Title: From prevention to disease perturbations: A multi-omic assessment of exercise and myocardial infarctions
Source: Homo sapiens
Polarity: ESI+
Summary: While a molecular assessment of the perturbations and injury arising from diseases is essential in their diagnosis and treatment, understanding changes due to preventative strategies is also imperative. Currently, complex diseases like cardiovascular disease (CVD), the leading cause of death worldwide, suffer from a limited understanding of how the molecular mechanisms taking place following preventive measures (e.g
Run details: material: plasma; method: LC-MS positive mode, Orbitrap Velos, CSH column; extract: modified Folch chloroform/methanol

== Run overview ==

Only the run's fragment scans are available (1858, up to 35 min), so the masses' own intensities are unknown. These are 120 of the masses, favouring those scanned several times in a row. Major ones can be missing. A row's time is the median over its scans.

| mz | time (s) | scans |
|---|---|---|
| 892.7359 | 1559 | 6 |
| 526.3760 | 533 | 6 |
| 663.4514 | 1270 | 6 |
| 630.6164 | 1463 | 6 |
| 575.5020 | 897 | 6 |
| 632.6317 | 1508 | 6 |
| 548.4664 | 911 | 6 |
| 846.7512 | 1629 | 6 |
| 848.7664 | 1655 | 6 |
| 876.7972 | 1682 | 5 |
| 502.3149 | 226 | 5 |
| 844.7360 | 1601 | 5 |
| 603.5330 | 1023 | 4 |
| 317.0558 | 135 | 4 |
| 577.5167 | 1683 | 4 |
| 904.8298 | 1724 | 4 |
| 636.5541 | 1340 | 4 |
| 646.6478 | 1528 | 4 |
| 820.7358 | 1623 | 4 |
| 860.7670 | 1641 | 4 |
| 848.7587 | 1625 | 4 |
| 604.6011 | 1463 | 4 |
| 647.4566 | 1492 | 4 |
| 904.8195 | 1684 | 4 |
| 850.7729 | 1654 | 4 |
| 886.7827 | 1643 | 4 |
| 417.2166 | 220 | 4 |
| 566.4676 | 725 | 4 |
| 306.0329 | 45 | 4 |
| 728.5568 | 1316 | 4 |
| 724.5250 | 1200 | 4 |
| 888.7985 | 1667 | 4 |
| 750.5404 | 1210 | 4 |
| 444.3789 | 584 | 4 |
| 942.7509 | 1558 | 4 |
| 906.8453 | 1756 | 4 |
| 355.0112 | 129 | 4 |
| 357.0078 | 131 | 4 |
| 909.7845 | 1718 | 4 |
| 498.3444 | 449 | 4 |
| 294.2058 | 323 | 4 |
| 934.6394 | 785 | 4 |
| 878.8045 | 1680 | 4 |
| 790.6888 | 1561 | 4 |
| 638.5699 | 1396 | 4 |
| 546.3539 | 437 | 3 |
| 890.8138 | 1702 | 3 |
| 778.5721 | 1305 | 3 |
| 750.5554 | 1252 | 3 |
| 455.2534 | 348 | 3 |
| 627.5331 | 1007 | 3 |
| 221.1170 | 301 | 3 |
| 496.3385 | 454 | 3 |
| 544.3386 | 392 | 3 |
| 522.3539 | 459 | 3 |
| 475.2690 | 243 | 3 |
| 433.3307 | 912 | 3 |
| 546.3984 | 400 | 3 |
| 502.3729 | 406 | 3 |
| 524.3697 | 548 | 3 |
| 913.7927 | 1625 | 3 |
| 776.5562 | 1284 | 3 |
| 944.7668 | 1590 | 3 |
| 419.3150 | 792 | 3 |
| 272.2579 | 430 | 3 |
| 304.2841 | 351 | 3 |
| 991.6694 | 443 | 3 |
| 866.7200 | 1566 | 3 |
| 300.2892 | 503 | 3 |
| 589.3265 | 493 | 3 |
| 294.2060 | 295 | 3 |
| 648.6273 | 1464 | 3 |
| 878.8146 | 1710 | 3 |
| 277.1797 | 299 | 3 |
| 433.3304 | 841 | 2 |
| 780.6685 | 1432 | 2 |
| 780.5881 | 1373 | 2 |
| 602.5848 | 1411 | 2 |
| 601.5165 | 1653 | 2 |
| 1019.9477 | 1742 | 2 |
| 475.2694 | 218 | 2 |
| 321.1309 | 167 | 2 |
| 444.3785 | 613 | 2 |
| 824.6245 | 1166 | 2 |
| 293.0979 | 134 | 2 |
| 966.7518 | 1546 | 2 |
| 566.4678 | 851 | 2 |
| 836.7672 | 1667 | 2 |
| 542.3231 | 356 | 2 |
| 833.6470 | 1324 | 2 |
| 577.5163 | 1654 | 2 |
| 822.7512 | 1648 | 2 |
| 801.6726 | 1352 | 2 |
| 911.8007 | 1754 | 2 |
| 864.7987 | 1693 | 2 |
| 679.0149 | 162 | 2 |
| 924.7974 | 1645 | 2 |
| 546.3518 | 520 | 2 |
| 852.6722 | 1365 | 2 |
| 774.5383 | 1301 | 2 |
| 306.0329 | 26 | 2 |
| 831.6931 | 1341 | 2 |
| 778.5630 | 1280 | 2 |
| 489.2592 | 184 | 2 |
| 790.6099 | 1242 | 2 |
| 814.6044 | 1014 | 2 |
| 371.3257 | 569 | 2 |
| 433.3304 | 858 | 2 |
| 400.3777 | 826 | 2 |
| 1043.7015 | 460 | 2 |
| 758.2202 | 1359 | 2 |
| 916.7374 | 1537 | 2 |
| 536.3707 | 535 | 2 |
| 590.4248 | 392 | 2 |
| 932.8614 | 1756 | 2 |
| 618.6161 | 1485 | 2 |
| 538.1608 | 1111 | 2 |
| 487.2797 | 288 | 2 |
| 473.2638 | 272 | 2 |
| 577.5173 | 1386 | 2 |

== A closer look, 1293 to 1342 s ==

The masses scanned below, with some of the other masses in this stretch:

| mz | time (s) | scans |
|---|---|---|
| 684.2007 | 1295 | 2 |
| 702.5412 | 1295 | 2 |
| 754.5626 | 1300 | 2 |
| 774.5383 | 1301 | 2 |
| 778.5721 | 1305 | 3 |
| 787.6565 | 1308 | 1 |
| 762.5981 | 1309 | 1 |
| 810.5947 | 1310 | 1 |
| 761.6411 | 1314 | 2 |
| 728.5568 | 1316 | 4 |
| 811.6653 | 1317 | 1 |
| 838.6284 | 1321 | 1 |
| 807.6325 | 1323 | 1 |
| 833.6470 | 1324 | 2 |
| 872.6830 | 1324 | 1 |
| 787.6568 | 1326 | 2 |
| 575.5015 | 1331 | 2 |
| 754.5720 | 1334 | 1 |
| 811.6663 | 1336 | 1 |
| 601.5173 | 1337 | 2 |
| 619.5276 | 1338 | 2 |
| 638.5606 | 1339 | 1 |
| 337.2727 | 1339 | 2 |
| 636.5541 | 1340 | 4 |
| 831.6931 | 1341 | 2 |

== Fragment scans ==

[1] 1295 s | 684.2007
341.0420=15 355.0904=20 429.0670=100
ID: Reads as siloxane background ion. This scan alone may not settle the call. (p = 0.93)

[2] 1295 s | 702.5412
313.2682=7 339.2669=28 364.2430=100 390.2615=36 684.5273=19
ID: Ion formula probably C39H77NO7P+. This scan alone may not settle the call.

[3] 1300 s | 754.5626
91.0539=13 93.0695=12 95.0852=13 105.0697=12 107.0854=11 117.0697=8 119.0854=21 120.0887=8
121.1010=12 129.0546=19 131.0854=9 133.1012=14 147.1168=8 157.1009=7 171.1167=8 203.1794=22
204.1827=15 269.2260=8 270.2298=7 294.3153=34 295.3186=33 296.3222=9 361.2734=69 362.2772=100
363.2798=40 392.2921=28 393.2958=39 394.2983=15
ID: Fragments with one fitting formula: 171.1167 C13H15+, 157.1009 C12H13+, 147.1168 C11H15+, 133.1012 C10H13+, 131.0854 C10H11+, 129.0546 C6H9O3+, 121.1010 C9H13+, 119.0854 C9H11+, 117.0697 C9H9+, 107.0854 C8H11+, 105.0697 C8H9+, 95.0852 C7H11+, 93.0695 C7H9+, 91.0539 C7H7+.

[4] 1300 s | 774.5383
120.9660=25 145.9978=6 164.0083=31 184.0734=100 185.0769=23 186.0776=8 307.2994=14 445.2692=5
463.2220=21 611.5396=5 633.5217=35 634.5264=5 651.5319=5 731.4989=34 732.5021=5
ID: Ion formula probably C43H78NNaO7P+. This scan alone may not settle the call. (p = 0.76).
Assigned peaks: 145.9978 C2H6NNaO3P+; 164.0083 C2H8NNaO4P+; 307.2994 C21H39O+; 463.2220 C23H37NaO6P+; 731.4989 C41H73NaO7P+ (loss of C2H5N)

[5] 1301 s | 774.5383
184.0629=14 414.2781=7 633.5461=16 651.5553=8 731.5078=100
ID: Ion formula probably C43H78NNaO7P+. This scan alone may not settle the call. Much of the strong signal is not assigned to this ion.

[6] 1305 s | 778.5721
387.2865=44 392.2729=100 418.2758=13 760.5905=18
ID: Composition C45H81NO7P+; not identified further. This scan alone may not settle the call.

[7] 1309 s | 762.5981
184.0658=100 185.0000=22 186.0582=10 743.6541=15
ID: Composition C42H85NO8P+; not identified further.

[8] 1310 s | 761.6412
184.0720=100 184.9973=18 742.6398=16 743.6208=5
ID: Ion formula probably C43H88N2O6P+. The selected precursor is its M+2 isotope peak.

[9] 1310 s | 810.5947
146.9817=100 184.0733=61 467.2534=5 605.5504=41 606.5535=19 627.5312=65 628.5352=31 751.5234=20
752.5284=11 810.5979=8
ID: Composition C44H86NNaO8P+; not identified further. This scan alone may not settle the call. (p = 0.92).
Assigned peaks: 146.9817 C2H5NaO4P+; 467.2534 C23H41NaO6P+; 751.5234 C41H77NaO8P+ (loss of C3H9N); 810.5979 precursor

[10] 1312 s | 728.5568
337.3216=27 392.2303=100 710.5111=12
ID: Ion formula probably C41H79NO7P+. This scan alone may not settle the call. (p = 0.84)

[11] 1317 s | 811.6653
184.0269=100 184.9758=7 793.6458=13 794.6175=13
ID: Ion formula probably C47H92N2O6P+. This scan alone may not settle the call.

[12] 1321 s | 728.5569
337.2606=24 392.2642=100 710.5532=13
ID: Ion formula probably C41H79NO7P+. This scan alone may not settle the call.

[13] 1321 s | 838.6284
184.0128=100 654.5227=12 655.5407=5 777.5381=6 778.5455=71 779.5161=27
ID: C48H89NO8P+; most likely C48H88NO8P as [M+H]+. No structure assigned. (p = 0.70).
Assigned peaks: 654.5227 C38H73NO5P+; 778.5455 C45H79O8P+•

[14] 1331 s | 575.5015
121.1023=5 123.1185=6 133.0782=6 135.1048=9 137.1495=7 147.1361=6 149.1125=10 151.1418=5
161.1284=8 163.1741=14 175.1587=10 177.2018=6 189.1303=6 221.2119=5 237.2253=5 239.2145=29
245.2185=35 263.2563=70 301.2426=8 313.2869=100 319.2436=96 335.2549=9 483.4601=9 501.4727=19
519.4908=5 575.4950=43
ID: Composition C37H67O4+; not identified further. This scan alone may not settle the call. Much of the strong signal is not assigned to this ion.

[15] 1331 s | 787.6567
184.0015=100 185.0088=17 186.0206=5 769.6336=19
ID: Ion formula probably C45H90N2O6P+. The selected precursor is its M+2 isotope peak.

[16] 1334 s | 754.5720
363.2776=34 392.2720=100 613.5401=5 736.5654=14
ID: C43H81NO7P+; most likely C43H80NO7P as [M+H]+. No structure assigned. This scan alone may not settle the call. (p = 0.75).
Assigned peaks: 363.2776 C22H37NO3+•; 736.5654 C43H79NO6P+ (loss of H2O)

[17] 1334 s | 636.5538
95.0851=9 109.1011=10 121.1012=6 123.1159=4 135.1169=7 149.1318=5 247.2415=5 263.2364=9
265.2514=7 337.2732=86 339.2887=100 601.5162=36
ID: diacylglycerol; DG 18:1_18:2; C39H70O5; [M+NH4]+.
Assigned peaks: 95.0851 C7H11+; 109.1011 C8H13+; 121.1012 C9H13+; 123.1159 C9H15+; 135.1169 C10H15+; 149.1318 C11H17+; 247.2415 C18H31+; 263.2364 C18H31O+; 265.2514 C18H33O+; 337.2732 C21H37O3+; 339.2887 C21H39O3+; 601.5162 C39H69O4+ (loss of H2O + NH3)

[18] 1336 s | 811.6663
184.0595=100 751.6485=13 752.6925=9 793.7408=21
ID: Ion formula probably C47H92N2O6P+.

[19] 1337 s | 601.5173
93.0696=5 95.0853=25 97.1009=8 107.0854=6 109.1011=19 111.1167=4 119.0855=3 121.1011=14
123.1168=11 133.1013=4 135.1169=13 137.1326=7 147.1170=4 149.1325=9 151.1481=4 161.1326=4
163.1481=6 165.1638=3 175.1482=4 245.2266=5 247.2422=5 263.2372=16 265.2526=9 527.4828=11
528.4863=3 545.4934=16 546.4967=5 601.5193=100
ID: Appears at about the same time as scan 17, and together they fit one molecule, C39H70O5, as [M+NH4]+ there and [M+H-H2O]+ here. The ion is then C39H69O4+.
Assigned peaks: 93.0696 C7H9+; 95.0853 C7H11+; 97.1009 C7H13+; 107.0854 C8H11+; 109.1011 C8H13+; 111.1167 C8H15+; 119.0855 C9H11+; 121.1011 C9H13+; 123.1168 C9H15+; 133.1013 C10H13+; 135.1169 C10H15+; 137.1326 C10H17+; 147.1170 C11H15+; 149.1325 C11H17+; 151.1481 C11H19+; 161.1326 C12H17+; 163.1481 C12H19+; 165.1638 C12H21+; 175.1482 C13H19+; 245.2266 C18H29+; 247.2422 C18H31+; 263.2372 C18H31O+; 265.2526 C18H33O+; 527.4828 C36H63O2+ (loss of C3H6O2); 545.4934 C36H65O3+ (loss of C3H4O); 601.5193 precursor

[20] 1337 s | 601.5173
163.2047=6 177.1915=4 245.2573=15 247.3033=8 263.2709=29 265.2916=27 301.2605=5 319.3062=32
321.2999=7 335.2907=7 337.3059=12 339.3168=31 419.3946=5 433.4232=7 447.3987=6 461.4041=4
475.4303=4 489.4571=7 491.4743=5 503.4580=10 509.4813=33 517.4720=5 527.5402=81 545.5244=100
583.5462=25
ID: Appears at about the same time as scan 17, and together they fit one molecule, C39H70O5, as [M+NH4]+ there and [M+H-H2O]+ here. So this ion is probably C39H69O4+.

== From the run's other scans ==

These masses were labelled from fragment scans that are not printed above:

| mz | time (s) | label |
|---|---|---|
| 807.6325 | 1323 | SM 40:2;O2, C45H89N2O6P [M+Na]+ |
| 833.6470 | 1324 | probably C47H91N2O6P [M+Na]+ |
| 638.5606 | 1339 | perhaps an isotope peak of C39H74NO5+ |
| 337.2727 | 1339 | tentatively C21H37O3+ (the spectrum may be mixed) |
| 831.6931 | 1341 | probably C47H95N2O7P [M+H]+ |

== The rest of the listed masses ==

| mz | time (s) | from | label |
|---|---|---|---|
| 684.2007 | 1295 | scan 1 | probably a siloxane background ion |
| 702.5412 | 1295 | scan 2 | tentatively C39H77NO7P+ |
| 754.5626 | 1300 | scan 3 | unknown |
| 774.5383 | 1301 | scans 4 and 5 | tentatively C43H78NNaO7P+ |
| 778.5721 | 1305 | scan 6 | probably C45H81NO7P+ |
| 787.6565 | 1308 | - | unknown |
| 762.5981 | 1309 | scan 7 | probably C42H85NO8P+ |
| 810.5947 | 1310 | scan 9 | probably C44H86NNaO8P+ |
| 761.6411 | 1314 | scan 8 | perhaps an isotope peak of C43H88N2O6P+ |
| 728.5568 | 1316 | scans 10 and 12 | tentatively C41H79NO7P+ |
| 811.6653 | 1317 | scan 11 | tentatively C47H92N2O6P+ |
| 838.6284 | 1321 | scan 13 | probably C48H88NO8P [M+H]+ |
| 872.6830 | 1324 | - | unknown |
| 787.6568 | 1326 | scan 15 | perhaps an isotope peak of C45H90N2O6P+ |
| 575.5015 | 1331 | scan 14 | probably C37H67O4+ (the spectrum may be mixed) |
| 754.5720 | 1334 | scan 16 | probably C43H80NO7P [M+H]+ |
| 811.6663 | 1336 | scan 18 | tentatively C47H92N2O6P+ |
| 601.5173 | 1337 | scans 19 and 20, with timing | probably [M+H-H2O]+ of the molecule that gives 636.5541 (DG 18:1_18:2) |
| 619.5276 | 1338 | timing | probably [M+H]+ of the molecule that gives 636.5541 (DG 18:1_18:2) |
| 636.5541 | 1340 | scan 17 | DG 18:1_18:2, C39H70O5 [M+NH4]+ |

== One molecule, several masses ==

- At 1340 s, 3 masses probably come from one molecule, DG 18:1_18:2 (C39H70O5): 636.5541 [M+NH4]+, 619.5276 [M+H]+ and 601.5173 [M+H-H2O]+.